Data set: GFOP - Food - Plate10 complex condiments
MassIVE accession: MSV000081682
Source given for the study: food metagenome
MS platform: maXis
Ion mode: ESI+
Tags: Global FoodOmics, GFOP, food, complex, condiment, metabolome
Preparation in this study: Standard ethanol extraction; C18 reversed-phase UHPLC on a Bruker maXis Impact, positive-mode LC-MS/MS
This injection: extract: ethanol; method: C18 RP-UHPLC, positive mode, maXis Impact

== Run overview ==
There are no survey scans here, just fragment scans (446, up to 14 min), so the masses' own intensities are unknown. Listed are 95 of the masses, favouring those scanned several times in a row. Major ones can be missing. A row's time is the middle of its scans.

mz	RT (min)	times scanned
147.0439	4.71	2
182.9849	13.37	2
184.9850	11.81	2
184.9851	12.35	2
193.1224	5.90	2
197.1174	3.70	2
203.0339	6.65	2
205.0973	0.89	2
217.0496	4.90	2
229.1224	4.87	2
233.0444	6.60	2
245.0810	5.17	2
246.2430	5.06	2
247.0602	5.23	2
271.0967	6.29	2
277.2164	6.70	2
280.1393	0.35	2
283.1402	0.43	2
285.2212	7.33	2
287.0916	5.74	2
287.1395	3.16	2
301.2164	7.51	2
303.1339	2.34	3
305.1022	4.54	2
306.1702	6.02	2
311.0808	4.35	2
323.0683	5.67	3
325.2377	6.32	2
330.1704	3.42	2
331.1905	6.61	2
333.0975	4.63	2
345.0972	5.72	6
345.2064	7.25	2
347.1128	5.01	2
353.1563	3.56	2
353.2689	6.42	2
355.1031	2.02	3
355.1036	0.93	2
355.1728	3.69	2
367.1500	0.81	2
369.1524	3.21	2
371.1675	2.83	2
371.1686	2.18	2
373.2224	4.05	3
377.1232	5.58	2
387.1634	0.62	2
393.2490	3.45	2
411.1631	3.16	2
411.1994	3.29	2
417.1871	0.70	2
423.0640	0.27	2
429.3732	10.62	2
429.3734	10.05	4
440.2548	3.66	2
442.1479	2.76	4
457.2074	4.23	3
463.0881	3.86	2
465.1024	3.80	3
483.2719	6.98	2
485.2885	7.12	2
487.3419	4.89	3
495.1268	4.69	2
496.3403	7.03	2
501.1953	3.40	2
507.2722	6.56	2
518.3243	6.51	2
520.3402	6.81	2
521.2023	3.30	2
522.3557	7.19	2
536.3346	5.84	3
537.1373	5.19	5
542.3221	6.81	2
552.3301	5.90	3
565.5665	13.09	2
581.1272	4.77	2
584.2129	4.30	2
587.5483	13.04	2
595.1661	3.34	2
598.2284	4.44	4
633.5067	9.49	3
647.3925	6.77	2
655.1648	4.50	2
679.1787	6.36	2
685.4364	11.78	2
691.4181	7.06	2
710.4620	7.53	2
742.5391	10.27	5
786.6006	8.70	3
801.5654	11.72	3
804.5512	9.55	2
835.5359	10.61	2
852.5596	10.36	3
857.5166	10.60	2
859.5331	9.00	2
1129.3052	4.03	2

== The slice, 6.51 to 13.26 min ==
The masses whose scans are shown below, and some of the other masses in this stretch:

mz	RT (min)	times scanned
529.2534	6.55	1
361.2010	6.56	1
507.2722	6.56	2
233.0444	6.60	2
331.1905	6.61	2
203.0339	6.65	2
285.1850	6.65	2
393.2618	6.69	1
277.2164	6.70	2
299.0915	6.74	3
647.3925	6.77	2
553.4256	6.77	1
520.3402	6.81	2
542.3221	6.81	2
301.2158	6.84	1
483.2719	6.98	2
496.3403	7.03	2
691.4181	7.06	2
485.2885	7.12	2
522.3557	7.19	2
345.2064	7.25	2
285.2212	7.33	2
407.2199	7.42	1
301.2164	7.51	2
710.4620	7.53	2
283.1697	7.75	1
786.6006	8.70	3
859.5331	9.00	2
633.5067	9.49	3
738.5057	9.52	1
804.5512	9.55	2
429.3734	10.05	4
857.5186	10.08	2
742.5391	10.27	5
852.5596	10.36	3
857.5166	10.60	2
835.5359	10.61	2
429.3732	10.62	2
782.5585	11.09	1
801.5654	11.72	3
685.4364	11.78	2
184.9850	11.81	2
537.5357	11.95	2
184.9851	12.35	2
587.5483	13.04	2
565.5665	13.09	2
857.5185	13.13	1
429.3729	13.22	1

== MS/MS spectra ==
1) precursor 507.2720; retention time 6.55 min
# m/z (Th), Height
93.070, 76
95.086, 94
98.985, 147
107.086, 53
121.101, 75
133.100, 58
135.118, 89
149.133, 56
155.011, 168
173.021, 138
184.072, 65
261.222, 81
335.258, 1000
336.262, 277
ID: Probably LPG 18:3, C24H43O9P, as [M+H]+. Confidence 0.75.
Peak assignments: m/z 335.258 C21H35O3+; m/z 261.222 C18H29O+; m/z 173.021 C3H10O6P+; m/z 155.011 C3H8O5P+; m/z 149.133 C11H17+; m/z 121.101 C9H13+; m/z 107.086 C8H11+; m/z 98.985 H4O4P+; m/z 95.086 C7H11+; m/z 93.070 C7H9+

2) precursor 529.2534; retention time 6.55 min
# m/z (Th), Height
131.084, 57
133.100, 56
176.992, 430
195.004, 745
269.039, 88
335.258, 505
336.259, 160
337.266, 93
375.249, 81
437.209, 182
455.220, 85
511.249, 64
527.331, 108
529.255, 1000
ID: Elutes with scan 1, and together they fit one molecule, C24H43O9P, as [M+H]+ there and [M+Na]+ here. A weak lead: LPG 18:3, C24H43O9P, [M+Na]+. Confidence 0.52.
Peak assignments: m/z 529.255 C24H43NaO9P+ precursor; m/z 455.220 C23H36O7P+; m/z 437.209 C23H34O6P+; m/z 335.258 C21H35O3+; m/z 195.004 C3H9NaO6P+; m/z 176.992 C3H7NaO5P+

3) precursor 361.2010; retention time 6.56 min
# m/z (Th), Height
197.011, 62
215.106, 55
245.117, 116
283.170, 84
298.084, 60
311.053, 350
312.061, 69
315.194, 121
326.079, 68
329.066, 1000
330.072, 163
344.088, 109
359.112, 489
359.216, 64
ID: Composition C21H29O5+; not identified further. This scan alone may not settle the call. Some main peaks are unassigned, so the spectrum may be mixed.

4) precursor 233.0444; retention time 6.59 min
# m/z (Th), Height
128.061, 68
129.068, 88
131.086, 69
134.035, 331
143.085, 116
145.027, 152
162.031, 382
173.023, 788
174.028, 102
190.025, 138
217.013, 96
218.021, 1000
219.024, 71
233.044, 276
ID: Best ion formula, uncertain: C12H9O5+. This spectrum alone may not be enough to confirm it. Confidence 0.83.
Peak assignments: m/z 233.044 C12H9O5+ precursor; m/z 218.021 C11H6O5+•; m/z 162.031 C9H6O3+•; m/z 145.027 C9H5O2+ (C3H4O3 lost); m/z 134.035 C8H6O2+•

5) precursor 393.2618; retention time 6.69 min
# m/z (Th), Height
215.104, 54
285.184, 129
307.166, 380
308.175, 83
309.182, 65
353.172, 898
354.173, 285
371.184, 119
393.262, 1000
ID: Best ion formula, uncertain: C21H38NaO5+. This ion alone may not settle the call. Some main peaks are unassigned, so the spectrum may be mixed.

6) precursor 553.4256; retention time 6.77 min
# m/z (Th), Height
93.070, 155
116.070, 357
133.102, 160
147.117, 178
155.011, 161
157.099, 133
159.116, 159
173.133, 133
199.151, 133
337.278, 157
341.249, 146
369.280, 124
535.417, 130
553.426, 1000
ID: Best ion formula, uncertain: C36H57O4+.

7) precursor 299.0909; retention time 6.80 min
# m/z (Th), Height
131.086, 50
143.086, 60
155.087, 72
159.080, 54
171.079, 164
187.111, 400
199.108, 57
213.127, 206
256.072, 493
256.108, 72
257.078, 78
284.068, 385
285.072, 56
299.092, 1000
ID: Ion C17H15O5+, likely [M+H]+ of C17H14O5; structure open.

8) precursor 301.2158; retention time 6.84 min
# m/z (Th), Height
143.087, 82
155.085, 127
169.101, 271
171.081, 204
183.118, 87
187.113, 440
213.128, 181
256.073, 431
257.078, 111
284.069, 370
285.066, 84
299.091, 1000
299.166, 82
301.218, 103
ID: Best ion formula, uncertain: C20H29O2+. This scan alone may not settle the call. Some main peaks are unassigned, so the spectrum may be mixed.

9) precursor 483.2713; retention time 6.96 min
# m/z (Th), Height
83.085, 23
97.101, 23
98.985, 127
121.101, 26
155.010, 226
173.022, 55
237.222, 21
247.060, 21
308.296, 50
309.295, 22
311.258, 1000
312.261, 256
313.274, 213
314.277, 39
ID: A weak lead: LPG 16:1, C22H43O9P, [M+H]+. Confidence 0.57.
Peak assignments: m/z 313.274 C19H37O3+; m/z 311.258 C19H35O3+; m/z 173.022 C3H10O6P+; m/z 155.010 C3H8O5P+; m/z 98.985 H4O4P+

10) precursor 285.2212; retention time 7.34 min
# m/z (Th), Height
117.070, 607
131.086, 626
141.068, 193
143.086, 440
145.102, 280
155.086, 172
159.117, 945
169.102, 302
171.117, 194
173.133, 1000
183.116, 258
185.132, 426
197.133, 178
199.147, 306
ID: Ion C20H29O+, likely [M+H]+ of C20H28O; structure open. Confidence 0.84. Class: Prenol lipids.
Peak assignments: m/z 199.147 C15H19+ (C5H10O lost); m/z 197.133 C15H17+ (C5H12O lost); m/z 185.132 C14H17+; m/z 183.116 C14H15+; m/z 173.133 C13H17+; m/z 171.117 C13H15+; m/z 169.102 C13H13+; m/z 159.117 C12H15+; m/z 155.086 C12H11+; m/z 145.102 C11H13+; m/z 143.086 C11H11+; m/z 131.086 C10H11+; m/z 117.070 C9H9+
Possible structures (probability): Dehydroabietal, CC(C)c1ccc2c(c1)CCC1C(C)(C=O)CCCC21C as [M+H]+, p=0.42; 7alpha-hydroxydehydroabietinol, CC(C)c1ccc2c(c1)C(O)CC1C(C)(CO)CCCC21C as [M+H-H2O]+, p=0.17; CC(C)c1ccc2c(c1)CCC1C2(C)CCC(O)C12CC2 as [M+H]+, p=0.08; CC(C)c1ccc2c(c1)CCC1C(C)(C)C(=O)CCC21C as [M+H]+, p=0.06; something else, p=0.27

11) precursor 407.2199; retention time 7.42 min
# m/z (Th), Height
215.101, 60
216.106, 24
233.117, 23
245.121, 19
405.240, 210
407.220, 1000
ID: Best ion formula, uncertain: C24H32NaO4+. This scan alone may not settle the call.

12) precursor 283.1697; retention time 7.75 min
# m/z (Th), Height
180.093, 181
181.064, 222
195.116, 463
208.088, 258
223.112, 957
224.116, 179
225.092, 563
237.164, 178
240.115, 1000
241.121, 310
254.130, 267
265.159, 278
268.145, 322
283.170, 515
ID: [M+H]+ of C19H22O2; best candidate, uncertain: Miltirone, CC(C)C1=Cc2ccc3c(c2C(=O)C1=O)CCCC3(C)C. Confidence 0.61. Class: Prenol lipids.
Peak assignments: m/z 283.170 C19H23O2+ precursor; m/z 268.145 C18H20O2+•; m/z 265.159 C19H21O+ (H2O lost); m/z 254.130 C17H18O2+•; m/z 240.115 C16H16O2+•; m/z 237.164 C18H21+ (CH2O2 lost); m/z 223.112 C16H15O+ (C3H8O lost); m/z 208.088 C15H12O+•; m/z 195.116 C15H15+ (C4H8O2 lost); m/z 180.093 C14H12+•
Possible structures for C19H22O2 [M+H]+ (probability): Miltirone, CC(C)C1=Cc2ccc3c(c2C(=O)C1=O)CCCC3(C)C, p=0.61; something else, p=0.39

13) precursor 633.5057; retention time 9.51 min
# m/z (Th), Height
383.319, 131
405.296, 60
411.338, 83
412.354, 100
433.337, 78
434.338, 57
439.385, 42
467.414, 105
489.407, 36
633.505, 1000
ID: Best ion formula, uncertain: C37H70NaO6+. This scan alone may not settle the call.

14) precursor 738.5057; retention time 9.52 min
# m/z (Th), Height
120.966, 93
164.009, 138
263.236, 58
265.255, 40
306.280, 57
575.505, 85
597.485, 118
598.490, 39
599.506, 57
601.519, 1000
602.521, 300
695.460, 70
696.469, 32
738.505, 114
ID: Ion C39H74NNaO8P+, likely [M+Na]+ of C39H74NO8P; structure open. Confidence 0.85. Class: Glycerophospholipids.
Peak assignments: m/z 738.505 C39H74NNaO8P+ precursor; m/z 695.460 C37H69NaO8P+ (C2H5N lost); m/z 601.519 C37H70NaO4+; m/z 597.485 C37H66NaO4+; m/z 575.505 C37H67O4+; m/z 306.280 C20H36NO+; m/z 263.236 C18H31O+; m/z 164.009 C2H8NNaO4P+

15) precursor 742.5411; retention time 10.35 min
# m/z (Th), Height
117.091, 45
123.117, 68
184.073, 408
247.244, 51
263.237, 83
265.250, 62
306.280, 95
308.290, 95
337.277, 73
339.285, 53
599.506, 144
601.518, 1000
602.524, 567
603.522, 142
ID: Composition C41H77NO8P+; not identified further. Confidence 0.99. Class: Glycerophospholipids.
Peak assignments: m/z 601.518 C39H69O4+; m/z 599.506 C39H67O4+; m/z 306.280 C20H36NO+; m/z 263.237 C18H31O+; m/z 184.073 C5H15NO4P+; m/z 123.117 C9H15+; m/z 117.091 C6H13O2+

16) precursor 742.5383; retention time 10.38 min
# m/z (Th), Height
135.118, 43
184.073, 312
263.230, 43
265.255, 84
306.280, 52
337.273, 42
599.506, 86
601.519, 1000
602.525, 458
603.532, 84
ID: Composition C41H77NO8P+; not identified further. Confidence 1.00. Class: Glycerophospholipids.
Peak assignments: m/z 601.519 C39H69O4+; m/z 599.506 C39H67O4+; m/z 337.273 C21H37O3+; m/z 306.280 C20H36NO+; m/z 184.073 C5H15NO4P+

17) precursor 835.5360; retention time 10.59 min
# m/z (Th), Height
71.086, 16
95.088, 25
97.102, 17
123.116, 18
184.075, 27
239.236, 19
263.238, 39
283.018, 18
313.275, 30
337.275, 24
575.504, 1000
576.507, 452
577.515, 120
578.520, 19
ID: Probably PI 34:2, C43H79O13P, as [M+H]+. This ion alone may not settle the call. Confidence 0.82.
Peak assignments: m/z 575.504 C37H67O4+

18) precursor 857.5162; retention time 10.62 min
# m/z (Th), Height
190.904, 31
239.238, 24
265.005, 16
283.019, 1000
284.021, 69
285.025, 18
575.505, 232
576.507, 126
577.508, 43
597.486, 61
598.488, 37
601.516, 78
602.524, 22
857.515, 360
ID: Elutes with scan 17, and together they fit one molecule, C43H79O13P, as [M+H]+ there and [M+Na]+ here. So this ion is probably C43H79NaO13P+.
Peak assignments: m/z 857.515 C43H79NaO13P+ precursor; m/z 601.516 C37H70NaO4+; m/z 575.505 C37H67O4+; m/z 283.019 C6H13NaO9P+

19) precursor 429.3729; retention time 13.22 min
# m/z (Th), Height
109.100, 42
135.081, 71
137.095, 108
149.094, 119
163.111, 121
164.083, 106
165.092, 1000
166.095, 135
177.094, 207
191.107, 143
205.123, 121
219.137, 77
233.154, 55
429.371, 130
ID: Composition C29H49O2+; not identified further. Confidence 0.98. Class: Prenol lipids.
Peak assignments: m/z 429.371 C29H49O2+ precursor; m/z 233.154 C15H21O2+; m/z 205.123 C13H17O2+; m/z 191.107 C12H15O2+; m/z 165.092 C10H13O2+; m/z 164.083 C10H12O2+•; m/z 163.111 C11H15O+; m/z 135.081 C9H11O+; m/z 109.100 C8H13+
Possible structures for C29H48O2 [M+H]+ (probability): Cc1c(C)c2c(c(C)c1O)CCC(C)(C=CCC(C)CCCC(C)CCCC(C)C)O2, p=0.26; something else, p=0.74

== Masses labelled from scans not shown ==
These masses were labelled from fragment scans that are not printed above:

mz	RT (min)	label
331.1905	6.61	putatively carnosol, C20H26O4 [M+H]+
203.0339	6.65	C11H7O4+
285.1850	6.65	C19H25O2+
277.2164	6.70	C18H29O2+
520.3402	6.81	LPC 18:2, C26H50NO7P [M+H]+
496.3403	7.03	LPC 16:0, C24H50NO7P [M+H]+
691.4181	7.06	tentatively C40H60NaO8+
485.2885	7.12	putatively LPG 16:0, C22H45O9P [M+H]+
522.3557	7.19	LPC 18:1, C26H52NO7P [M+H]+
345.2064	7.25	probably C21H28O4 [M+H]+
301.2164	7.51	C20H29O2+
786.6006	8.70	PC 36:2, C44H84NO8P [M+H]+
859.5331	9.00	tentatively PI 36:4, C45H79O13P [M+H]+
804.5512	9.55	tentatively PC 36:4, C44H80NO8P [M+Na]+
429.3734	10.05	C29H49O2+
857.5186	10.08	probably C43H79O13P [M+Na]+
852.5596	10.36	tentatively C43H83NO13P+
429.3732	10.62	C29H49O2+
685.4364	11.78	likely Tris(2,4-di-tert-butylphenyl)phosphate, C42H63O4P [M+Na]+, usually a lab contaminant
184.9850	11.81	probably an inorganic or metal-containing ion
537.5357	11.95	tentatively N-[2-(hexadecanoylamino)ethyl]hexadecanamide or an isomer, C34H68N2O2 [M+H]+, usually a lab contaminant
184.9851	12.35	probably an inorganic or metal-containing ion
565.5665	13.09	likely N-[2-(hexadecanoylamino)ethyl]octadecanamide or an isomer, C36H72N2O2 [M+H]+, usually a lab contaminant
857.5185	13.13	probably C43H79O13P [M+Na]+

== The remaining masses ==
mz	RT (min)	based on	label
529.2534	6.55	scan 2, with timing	probably [M+Na]+ of the molecule that gives 507.2722 (likely LPG 18:3)
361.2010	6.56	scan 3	probably C21H29O5+ (the spectrum may be mixed)
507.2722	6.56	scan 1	likely LPG 18:3, C24H43O9P [M+H]+
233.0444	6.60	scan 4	tentatively C12H9O5+
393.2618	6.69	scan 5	tentatively C21H38NaO5+ (the spectrum may be mixed)
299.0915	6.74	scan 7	probably C17H14O5 [M+H]+
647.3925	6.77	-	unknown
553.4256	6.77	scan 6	tentatively C36H57O4+
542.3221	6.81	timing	probably [M+Na]+ of the molecule that gives 520.3402 (LPC 18:2)
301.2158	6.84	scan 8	tentatively C20H29O2+ (the spectrum may be mixed)
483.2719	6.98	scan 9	tentatively LPG 16:1, C22H43O9P [M+H]+
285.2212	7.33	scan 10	probably C20H28O [M+H]+
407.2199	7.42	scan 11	tentatively C24H32NaO4+
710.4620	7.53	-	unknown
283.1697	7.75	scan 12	tentatively Miltirone, C19H22O2 [M+H]+
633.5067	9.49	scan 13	tentatively C37H70NaO6+
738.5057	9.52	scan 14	probably C39H74NO8P [M+Na]+
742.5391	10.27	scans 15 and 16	C41H77NO8P+
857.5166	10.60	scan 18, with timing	probably [M+Na]+ of the molecule that gives 835.5359 (likely PI 34:2)
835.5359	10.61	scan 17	likely PI 34:2, C43H79O13P [M+H]+
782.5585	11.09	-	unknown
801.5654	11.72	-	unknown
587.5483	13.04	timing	probably [M+Na]+ of the molecule that gives 565.5665 (likely N-[2-(hexadecanoylamino)ethyl]octadecanamide or an isomer), usually a lab contaminant
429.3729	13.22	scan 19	C29H49O2+

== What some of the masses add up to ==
- At 6.56 min, 2 masses probably come from one molecule, likely LPG 18:3 (C24H43O9P): 507.2722 [M+H]+ and 529.2534 [M+Na]+.
- At 6.81 min, 2 masses probably come from one molecule, LPC 18:2 (C26H50NO7P): 520.3402 [M+H]+ and 542.3221 [M+Na]+.
- At 10.61 min, 2 masses probably come from one molecule, likely PI 34:2 (C43H79O13P): 835.5359 [M+H]+ and 857.5166 [M+Na]+.
- At 13.09 min, 2 masses probably come from one molecule, likely N-[2-(hexadecanoylamino)ethyl]octadecanamide or an isomer (C36H72N2O2), usually a lab contaminant: 565.5665 [M+H]+ and 587.5483 [M+Na]+.